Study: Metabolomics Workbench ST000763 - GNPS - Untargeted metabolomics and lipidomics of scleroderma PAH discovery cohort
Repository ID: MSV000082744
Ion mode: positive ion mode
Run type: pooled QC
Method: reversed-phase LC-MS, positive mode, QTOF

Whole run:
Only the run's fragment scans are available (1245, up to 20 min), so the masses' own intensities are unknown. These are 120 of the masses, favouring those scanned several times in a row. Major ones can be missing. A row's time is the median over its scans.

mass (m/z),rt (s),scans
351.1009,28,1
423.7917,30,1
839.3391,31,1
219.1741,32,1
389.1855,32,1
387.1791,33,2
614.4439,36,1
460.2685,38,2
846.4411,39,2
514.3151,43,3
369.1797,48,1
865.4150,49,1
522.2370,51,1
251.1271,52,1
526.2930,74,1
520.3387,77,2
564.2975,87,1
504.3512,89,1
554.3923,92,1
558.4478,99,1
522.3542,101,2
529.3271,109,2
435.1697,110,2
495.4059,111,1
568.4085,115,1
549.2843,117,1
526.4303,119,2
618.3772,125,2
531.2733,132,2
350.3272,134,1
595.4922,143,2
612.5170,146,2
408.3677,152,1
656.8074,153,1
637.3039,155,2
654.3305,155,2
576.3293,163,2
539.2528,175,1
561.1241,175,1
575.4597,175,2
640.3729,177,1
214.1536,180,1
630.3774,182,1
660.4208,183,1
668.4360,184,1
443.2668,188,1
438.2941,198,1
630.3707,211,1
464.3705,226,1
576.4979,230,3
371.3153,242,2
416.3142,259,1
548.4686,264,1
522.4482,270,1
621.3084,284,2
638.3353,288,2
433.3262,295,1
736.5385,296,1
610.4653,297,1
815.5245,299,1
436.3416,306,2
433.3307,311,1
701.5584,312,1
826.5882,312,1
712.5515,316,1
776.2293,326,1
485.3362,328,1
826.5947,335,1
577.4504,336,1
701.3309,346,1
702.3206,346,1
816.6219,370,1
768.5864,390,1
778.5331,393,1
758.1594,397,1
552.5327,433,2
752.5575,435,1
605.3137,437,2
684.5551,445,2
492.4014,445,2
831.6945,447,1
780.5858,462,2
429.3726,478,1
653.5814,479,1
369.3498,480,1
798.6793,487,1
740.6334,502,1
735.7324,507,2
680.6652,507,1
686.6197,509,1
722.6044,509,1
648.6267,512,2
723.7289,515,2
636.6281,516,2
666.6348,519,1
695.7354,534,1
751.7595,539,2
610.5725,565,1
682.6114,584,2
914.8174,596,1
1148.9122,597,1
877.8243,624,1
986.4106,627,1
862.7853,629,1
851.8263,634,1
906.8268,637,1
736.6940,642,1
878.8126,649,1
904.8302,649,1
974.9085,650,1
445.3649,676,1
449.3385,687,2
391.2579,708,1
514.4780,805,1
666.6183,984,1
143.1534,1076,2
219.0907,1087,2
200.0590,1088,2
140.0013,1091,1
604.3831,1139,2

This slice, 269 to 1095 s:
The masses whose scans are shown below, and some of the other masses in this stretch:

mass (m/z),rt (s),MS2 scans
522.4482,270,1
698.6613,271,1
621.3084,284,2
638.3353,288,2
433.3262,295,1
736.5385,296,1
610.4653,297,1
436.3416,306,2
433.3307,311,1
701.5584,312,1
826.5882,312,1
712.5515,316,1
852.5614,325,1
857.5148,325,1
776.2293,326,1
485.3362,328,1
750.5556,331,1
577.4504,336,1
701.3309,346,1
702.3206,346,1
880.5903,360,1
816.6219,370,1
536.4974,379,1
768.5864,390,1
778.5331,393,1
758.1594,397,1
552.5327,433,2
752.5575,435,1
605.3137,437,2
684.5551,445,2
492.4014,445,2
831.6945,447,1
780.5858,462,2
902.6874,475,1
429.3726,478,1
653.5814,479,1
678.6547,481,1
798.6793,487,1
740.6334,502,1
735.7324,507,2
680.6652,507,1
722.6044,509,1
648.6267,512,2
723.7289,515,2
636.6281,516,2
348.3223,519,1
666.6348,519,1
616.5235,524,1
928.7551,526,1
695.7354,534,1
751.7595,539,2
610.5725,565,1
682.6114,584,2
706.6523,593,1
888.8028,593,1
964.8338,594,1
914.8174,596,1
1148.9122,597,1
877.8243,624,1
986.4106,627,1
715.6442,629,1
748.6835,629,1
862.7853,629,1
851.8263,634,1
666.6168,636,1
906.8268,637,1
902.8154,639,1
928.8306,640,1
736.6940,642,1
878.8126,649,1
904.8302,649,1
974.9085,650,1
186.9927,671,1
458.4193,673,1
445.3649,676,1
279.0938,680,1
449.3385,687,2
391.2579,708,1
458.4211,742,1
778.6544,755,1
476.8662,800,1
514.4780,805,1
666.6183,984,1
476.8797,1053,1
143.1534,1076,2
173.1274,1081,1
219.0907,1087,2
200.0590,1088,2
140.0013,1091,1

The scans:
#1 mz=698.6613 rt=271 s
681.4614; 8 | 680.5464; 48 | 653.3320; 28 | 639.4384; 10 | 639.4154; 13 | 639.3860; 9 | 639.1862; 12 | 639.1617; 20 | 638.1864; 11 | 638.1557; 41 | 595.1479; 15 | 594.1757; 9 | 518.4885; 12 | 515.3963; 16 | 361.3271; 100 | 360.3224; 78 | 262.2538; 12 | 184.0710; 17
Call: Tentative composition C44H86N2NaO2+. What was isolated is the M+1 isotope of that ion.

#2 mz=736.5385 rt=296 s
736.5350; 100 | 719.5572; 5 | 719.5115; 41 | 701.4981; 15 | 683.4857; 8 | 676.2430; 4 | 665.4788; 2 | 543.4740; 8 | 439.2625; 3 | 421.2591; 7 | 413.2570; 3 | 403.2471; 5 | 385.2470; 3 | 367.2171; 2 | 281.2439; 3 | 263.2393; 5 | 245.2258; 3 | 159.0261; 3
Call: Tentative composition C42H74NO9+.
Peak formulas, by exact mass:
245.2258: C18H29+
403.2471: C24H35O5+
421.2591: C24H37O6+
665.4788: C42H65O6+
683.4857: C42H67O7+ (loss of 2 H2O + NH3)
701.4981: C42H69O8+ (loss of H2O + NH3)
719.5115: C42H71O9+ (loss of NH3)
736.5350: precursor

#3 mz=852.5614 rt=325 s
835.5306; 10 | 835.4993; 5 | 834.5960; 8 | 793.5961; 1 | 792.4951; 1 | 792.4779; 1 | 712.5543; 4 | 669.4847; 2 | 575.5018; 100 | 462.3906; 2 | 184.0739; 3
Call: phosphatidylinositol; PI 34:2; C43H79O13P; [M+NH4]+.
Peak formulas, by exact mass:
575.5018: C37H67O4+
835.5306: C43H80O13P+ (loss of NH3)

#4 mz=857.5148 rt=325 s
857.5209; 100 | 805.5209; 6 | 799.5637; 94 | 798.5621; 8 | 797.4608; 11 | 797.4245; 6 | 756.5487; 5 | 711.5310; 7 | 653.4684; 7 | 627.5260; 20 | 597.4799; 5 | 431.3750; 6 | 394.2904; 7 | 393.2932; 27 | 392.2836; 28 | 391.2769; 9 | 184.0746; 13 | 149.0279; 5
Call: Appears at about the same time as scan 3, and the two masses fit one molecule, C43H79O13P, as [M+NH4]+ there and [M+Na]+ here. That would make the ion C43H79NaO13P+.

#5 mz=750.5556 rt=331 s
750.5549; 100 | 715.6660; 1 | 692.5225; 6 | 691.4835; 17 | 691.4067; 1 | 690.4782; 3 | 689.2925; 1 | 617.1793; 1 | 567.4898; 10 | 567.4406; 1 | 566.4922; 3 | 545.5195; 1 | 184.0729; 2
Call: Tentative composition C41H79N2NaO6P+. What was isolated is the M+1 isotope of that ion.

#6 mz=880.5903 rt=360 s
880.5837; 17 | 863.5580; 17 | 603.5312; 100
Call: The ion is C45H87NO13P+. This scan alone may not settle the call.

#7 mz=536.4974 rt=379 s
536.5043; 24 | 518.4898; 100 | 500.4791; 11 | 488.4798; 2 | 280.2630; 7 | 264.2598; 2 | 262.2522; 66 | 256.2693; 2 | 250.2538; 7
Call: Losses from the precursor: H2O to 518.4898, 2 H2O to 500.4791. Tentative formulas, best first: C32H67NNaO3+ 0.11.

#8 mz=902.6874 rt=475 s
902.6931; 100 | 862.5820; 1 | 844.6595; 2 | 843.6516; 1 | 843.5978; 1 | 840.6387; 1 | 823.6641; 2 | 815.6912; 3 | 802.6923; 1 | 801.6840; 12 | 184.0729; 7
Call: Tentatively the lipid PC O-44:5 (C52H96NO7P, [M+Na]+). What was isolated is the M+2 isotope of that ion.

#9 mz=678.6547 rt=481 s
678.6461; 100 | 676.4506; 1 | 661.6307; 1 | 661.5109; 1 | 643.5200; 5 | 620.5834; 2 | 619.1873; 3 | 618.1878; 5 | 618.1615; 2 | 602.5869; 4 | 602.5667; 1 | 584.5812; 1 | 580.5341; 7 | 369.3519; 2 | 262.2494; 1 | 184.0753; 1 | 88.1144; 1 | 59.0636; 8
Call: Losses from the precursor: NH3 to 661.6307.

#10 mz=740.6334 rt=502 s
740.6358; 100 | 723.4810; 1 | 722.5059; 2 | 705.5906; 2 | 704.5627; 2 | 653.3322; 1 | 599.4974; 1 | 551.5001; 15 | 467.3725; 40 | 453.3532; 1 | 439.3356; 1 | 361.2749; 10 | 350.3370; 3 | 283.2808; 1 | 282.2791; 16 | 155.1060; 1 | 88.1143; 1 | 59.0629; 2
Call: Tentative composition C44H86NO7+. Class: Glycerolipids. This scan alone may not settle the call.
Peak formulas, by exact mass:
282.2791: C18H36NO+
361.2749: C23H37O3+
467.3725: C28H51O5+
740.6358: precursor

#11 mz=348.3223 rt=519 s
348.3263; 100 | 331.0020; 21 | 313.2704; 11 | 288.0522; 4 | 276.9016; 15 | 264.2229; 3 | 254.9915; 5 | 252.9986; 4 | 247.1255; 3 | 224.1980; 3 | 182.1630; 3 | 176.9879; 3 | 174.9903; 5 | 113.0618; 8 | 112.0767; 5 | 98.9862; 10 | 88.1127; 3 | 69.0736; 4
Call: By mass alone: 112.0767 C6H10NO+, 88.1127 C5H14N+.

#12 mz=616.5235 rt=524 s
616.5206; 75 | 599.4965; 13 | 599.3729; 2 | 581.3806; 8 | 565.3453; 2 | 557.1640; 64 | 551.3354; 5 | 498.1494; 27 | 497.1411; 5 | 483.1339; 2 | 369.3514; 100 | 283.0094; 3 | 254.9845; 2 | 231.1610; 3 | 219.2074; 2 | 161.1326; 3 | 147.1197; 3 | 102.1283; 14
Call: Losses from the precursor: NH3 to 599.4965. By mass alone: 102.1283 C6H16N+.

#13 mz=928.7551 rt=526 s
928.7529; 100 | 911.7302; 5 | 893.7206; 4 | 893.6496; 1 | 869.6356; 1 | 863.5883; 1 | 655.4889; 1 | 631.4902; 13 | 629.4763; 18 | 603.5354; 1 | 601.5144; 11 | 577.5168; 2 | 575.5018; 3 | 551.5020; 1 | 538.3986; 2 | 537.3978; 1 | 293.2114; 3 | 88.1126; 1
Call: Losses from the precursor: NH3 to 911.7302, H2O + NH3 to 893.7206. By mass alone: 88.1126 C5H14N+.

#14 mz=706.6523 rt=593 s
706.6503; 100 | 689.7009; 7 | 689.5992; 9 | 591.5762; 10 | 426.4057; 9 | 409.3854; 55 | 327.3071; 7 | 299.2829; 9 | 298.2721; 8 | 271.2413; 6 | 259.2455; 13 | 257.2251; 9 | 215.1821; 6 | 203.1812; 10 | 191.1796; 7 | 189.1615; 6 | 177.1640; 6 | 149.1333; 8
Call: Likely formula C48H80O2 ([M+NH4]+, ion C48H84NO2+). This scan alone may not settle the call.
Structure candidates for C48H80O2 [M+NH4]+, most likely first:
CCCCCC=CCC=CCCCCCCCCCC(=O)OC1CCC2(C)C(=CCC3C2CCC2(C)C(C(C)C=CC(C)C(C)C)CCC32)C1 29%
C=C(C)C1CCC2(C)CCC3(C)C(CCC4C5(C)CCC(OC(=O)CCCCCCCC=CCC=CCCCCC)C(C)(C)C5CCC43C)C12 4%
SE 28:1/20:3, CCCCCC=CCC=CCC=CCCCCCCC(=O)OC1CCC2(C)C(=CCC3C2CCC2(C)C(C(C)CCC(C)C(C)C)CCC32)C1 3%
not listed 64%
Peak formulas, by exact mass:
149.1333: C11H17+
177.1640: C13H21+
191.1796: C14H23+
257.2251: C19H29+
271.2413: C20H31+
409.3854: C30H49+
591.5762: C42H73N+•
706.6503: precursor

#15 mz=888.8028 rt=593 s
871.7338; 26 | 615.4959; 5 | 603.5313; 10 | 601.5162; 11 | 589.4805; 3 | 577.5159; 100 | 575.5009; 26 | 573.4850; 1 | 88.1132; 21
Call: The ion is C56H106NO6+. This scan alone may not settle the call.

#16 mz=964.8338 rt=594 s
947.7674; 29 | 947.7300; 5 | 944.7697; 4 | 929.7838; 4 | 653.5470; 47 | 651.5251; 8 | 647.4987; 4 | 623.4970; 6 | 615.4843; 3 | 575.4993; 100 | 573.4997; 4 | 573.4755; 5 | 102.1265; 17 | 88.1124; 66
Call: Tentative composition C62H110NO6+. This scan alone may not settle the call.

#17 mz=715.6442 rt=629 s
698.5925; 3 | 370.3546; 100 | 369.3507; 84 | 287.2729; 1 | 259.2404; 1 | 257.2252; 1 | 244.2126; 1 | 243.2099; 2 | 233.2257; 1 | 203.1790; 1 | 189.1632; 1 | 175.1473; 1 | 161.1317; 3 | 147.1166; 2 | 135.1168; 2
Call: Tentative formulas, best first: C44H83N4O3+ 0.09.

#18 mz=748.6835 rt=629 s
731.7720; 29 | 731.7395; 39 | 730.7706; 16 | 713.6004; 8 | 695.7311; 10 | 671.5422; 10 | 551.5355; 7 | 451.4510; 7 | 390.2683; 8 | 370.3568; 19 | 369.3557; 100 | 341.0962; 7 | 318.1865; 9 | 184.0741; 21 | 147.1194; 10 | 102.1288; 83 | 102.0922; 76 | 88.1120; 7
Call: By mass alone: 102.0922 C5H12NO+, 88.1120 C5H14N+.

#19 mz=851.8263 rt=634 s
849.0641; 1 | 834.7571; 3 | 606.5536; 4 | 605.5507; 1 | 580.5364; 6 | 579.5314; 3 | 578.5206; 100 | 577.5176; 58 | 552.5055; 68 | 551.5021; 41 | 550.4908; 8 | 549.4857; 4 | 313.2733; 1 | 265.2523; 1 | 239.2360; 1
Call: Tentative composition C54H108NO5+. What was isolated is the M+1 isotope of that ion.

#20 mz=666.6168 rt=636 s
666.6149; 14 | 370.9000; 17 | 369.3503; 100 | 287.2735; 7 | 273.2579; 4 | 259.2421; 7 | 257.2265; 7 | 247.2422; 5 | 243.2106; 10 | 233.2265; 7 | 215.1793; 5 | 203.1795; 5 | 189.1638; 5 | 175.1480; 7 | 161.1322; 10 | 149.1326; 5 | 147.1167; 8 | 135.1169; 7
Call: [M+NH4]+ of CE 18:2, C45H76O2 (rule-based lipid annotation).
Peak formulas, by exact mass:
135.1169: C10H15+
147.1167: C11H15+
149.1326: C11H17+
161.1322: C12H17+
175.1480: C13H19+
189.1638: C14H21+
203.1795: C15H23+
215.1793: C16H23+
233.2265: C17H29+
243.2106: C18H27+
247.2422: C18H31+
257.2265: C19H29+
259.2421: C19H31+
273.2579: C20H33+
287.2735: C21H35+
369.3503: C27H45+
666.6149: precursor

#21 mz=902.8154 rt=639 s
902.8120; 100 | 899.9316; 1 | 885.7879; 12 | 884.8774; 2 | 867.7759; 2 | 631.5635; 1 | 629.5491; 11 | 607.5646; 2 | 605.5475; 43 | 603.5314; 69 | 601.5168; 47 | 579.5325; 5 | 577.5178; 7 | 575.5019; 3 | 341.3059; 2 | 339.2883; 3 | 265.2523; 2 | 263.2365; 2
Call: Lipid: TG 54:3 (C57H104O6, [M+NH4]+). Sum composition; the individual chains are not resolved.
Peak formulas, by exact mass:
339.2883: C21H39O3+
575.5019: C37H67O4+
577.5178: C37H69O4+
579.5325: C37H71O4+
601.5168: C39H69O4+
605.5475: C39H73O4+
629.5491: C41H73O4+
885.7879: C57H105O6+ (loss of NH3)
902.8120: precursor

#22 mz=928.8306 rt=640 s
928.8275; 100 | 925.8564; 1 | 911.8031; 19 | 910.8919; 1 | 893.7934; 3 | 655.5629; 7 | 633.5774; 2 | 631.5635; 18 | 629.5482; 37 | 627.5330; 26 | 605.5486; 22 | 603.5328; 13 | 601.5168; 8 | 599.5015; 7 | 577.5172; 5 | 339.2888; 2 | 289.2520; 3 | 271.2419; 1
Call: triacylglycerol; TG 56:4; C59H106O6; [M+NH4]+. Only the total of carbons and double bonds is known.
Peak formulas, by exact mass:
289.2520: C20H33O+
339.2888: C21H39O3+
577.5172: C37H69O4+
599.5015: C39H67O4+
601.5168: C39H69O4+
603.5328: C39H71O4+
605.5486: C39H73O4+
627.5330: C41H71O4+
629.5482: C41H73O4+
631.5635: C41H75O4+
655.5629: C43H75O4+
893.7934: C59H105O5+ (loss of H2O + NH3)
911.8031: C59H107O6+ (loss of NH3)
928.8275: precursor

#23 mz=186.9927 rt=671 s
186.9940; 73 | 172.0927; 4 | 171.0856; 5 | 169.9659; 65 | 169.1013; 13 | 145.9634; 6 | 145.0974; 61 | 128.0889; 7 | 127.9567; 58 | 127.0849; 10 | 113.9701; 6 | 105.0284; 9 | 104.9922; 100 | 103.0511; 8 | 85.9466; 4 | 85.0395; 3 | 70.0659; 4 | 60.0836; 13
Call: Losses from the precursor: NH3 to 169.9659.

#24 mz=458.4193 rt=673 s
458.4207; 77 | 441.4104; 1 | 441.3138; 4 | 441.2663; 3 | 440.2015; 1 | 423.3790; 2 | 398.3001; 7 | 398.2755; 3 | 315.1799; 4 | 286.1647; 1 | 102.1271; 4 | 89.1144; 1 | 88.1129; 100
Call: By mass alone: 88.1129 C5H14N+. Tentative formulas, best first: C27H56NO4+ 0.71.

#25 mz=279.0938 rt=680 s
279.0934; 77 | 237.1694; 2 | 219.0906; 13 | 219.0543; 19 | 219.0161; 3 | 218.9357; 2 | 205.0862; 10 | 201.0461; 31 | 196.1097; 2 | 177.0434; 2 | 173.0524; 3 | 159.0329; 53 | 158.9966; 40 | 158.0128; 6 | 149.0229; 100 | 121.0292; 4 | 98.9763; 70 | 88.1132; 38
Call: The ion is C18H16OP+. Much of the strong signal is not assigned to this ion.

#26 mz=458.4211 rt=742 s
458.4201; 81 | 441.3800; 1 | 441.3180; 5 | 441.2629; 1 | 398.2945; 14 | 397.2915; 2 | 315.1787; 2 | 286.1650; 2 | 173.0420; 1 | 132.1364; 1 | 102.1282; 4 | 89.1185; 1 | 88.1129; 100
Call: By mass alone: 88.1129 C5H14N+. Tentative formulas, best first: C27H56NO4+ 0.54.

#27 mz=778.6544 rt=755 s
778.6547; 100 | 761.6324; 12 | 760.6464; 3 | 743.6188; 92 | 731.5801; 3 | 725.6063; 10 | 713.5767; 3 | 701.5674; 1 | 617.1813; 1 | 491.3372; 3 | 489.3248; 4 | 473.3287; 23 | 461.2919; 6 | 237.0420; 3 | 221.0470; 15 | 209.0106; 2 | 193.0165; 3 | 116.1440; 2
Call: Losses from the precursor: NH3 to 761.6324, H2O + NH3 to 743.6188.

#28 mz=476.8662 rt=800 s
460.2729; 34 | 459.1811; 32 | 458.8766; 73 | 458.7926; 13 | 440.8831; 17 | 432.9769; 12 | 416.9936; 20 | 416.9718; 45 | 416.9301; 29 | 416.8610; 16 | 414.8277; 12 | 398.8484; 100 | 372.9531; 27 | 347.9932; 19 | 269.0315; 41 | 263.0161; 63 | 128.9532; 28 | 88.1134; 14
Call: Likely inorganic or metal-containing ion.

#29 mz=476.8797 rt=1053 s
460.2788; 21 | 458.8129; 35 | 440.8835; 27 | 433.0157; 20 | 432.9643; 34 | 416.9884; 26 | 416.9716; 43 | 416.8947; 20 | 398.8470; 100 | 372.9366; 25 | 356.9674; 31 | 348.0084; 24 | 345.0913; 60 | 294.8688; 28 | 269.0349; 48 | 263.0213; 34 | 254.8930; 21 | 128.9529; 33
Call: Likely inorganic or metal-containing ion.

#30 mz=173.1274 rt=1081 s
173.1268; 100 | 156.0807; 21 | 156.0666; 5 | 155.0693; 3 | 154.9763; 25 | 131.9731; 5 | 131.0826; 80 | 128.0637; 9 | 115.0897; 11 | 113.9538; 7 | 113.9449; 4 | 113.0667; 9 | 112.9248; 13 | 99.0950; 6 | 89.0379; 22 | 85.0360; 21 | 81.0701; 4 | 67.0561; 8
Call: Unknown.

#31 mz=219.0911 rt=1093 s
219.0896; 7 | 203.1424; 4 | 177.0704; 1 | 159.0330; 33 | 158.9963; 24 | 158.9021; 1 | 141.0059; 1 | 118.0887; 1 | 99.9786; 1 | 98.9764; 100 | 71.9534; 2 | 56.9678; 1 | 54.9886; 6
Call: Likely metal adduct ion.

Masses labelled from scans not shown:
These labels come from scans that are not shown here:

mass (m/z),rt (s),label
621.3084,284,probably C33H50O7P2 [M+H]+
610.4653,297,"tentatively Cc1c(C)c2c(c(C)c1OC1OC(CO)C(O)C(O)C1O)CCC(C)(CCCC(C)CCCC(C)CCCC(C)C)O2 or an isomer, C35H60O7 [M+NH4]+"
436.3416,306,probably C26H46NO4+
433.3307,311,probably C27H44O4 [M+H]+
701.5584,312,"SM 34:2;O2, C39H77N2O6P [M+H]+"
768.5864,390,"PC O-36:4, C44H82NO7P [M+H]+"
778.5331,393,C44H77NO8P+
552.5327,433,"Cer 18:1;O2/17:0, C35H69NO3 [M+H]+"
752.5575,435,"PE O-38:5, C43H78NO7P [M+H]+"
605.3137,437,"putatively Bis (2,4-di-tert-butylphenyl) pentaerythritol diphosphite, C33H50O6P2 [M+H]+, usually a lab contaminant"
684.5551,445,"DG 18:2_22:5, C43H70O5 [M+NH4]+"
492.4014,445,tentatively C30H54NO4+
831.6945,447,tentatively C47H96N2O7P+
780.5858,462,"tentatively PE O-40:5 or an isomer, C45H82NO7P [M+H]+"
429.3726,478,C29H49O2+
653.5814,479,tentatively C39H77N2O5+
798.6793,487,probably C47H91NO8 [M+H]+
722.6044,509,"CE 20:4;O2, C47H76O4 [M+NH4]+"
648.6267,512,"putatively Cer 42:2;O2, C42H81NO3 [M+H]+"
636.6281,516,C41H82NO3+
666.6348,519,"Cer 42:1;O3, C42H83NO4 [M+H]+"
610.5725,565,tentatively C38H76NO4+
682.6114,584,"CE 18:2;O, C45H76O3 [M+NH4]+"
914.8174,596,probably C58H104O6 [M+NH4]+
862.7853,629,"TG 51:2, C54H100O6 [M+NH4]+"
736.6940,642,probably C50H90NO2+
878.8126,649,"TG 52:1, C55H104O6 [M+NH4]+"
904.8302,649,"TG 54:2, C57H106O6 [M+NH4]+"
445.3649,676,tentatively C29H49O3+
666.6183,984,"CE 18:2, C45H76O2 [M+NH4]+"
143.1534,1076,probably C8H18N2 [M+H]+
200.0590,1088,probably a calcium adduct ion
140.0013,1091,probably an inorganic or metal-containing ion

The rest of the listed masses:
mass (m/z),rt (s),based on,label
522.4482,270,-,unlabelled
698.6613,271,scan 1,perhaps an isotope peak of C44H86N2NaO2+
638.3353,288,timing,probably [M+NH4]+ of the molecule that gives 621.3084 (C33H50O7P2)
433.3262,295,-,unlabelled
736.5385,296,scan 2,tentatively C42H74NO9+
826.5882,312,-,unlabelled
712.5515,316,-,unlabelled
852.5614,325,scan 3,"PI 34:2, C43H79O13P [M+NH4]+"
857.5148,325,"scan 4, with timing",probably [M+Na]+ of the molecule that gives 852.5614 (PI 34:2)
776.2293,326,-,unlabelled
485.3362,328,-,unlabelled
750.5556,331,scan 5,perhaps an isotope peak of C41H79N2NaO6P+
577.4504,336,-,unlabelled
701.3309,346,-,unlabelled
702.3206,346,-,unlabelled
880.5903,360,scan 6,probably C45H87NO13P+
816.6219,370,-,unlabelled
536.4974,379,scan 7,unlabelled
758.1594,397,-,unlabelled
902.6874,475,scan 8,perhaps an isotope peak of C52H96NNaO7P+
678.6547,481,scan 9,unlabelled
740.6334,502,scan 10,tentatively C44H86NO7+
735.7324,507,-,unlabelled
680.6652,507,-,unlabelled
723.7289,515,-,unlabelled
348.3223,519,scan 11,unlabelled
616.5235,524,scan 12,unlabelled
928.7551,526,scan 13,unlabelled
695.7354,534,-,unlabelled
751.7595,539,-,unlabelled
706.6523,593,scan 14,probably C48H80O2 [M+NH4]+
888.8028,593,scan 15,probably C56H106NO6+
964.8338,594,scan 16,tentatively C62H110NO6+
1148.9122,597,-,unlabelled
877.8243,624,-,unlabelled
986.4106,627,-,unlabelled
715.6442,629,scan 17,unlabelled
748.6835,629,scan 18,unlabelled
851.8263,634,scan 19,perhaps an isotope peak of C54H108NO5+
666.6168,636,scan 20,"CE 18:2, C45H76O2 [M+NH4]+"
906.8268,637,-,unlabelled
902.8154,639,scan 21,"TG 54:3, C57H104O6 [M+NH4]+"
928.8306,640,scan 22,"TG 56:4, C59H106O6 [M+NH4]+"
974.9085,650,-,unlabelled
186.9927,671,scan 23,unlabelled
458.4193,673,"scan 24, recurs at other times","unlabelled (perhaps background, or a peak's tail)"
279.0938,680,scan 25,probably C18H16OP+ (the spectrum may be mixed)
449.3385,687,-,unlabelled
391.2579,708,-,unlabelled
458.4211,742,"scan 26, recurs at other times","unlabelled (perhaps background, or a peak's tail)"
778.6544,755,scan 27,unlabelled
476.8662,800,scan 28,probably an inorganic or metal-containing ion
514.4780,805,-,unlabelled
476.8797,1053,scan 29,probably an inorganic or metal-containing ion
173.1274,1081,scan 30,unlabelled
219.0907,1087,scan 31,probably a metal adduct ion

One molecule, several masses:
- At 284 s, 2 masses probably come from one molecule, C33H50O7P2: 621.3084 [M+H]+ and 638.3353 [M+NH4]+.
- At 325 s, 2 masses probably come from one molecule, PI 34:2 (C43H79O13P): 852.5614 [M+NH4]+ and 857.5148 [M+Na]+.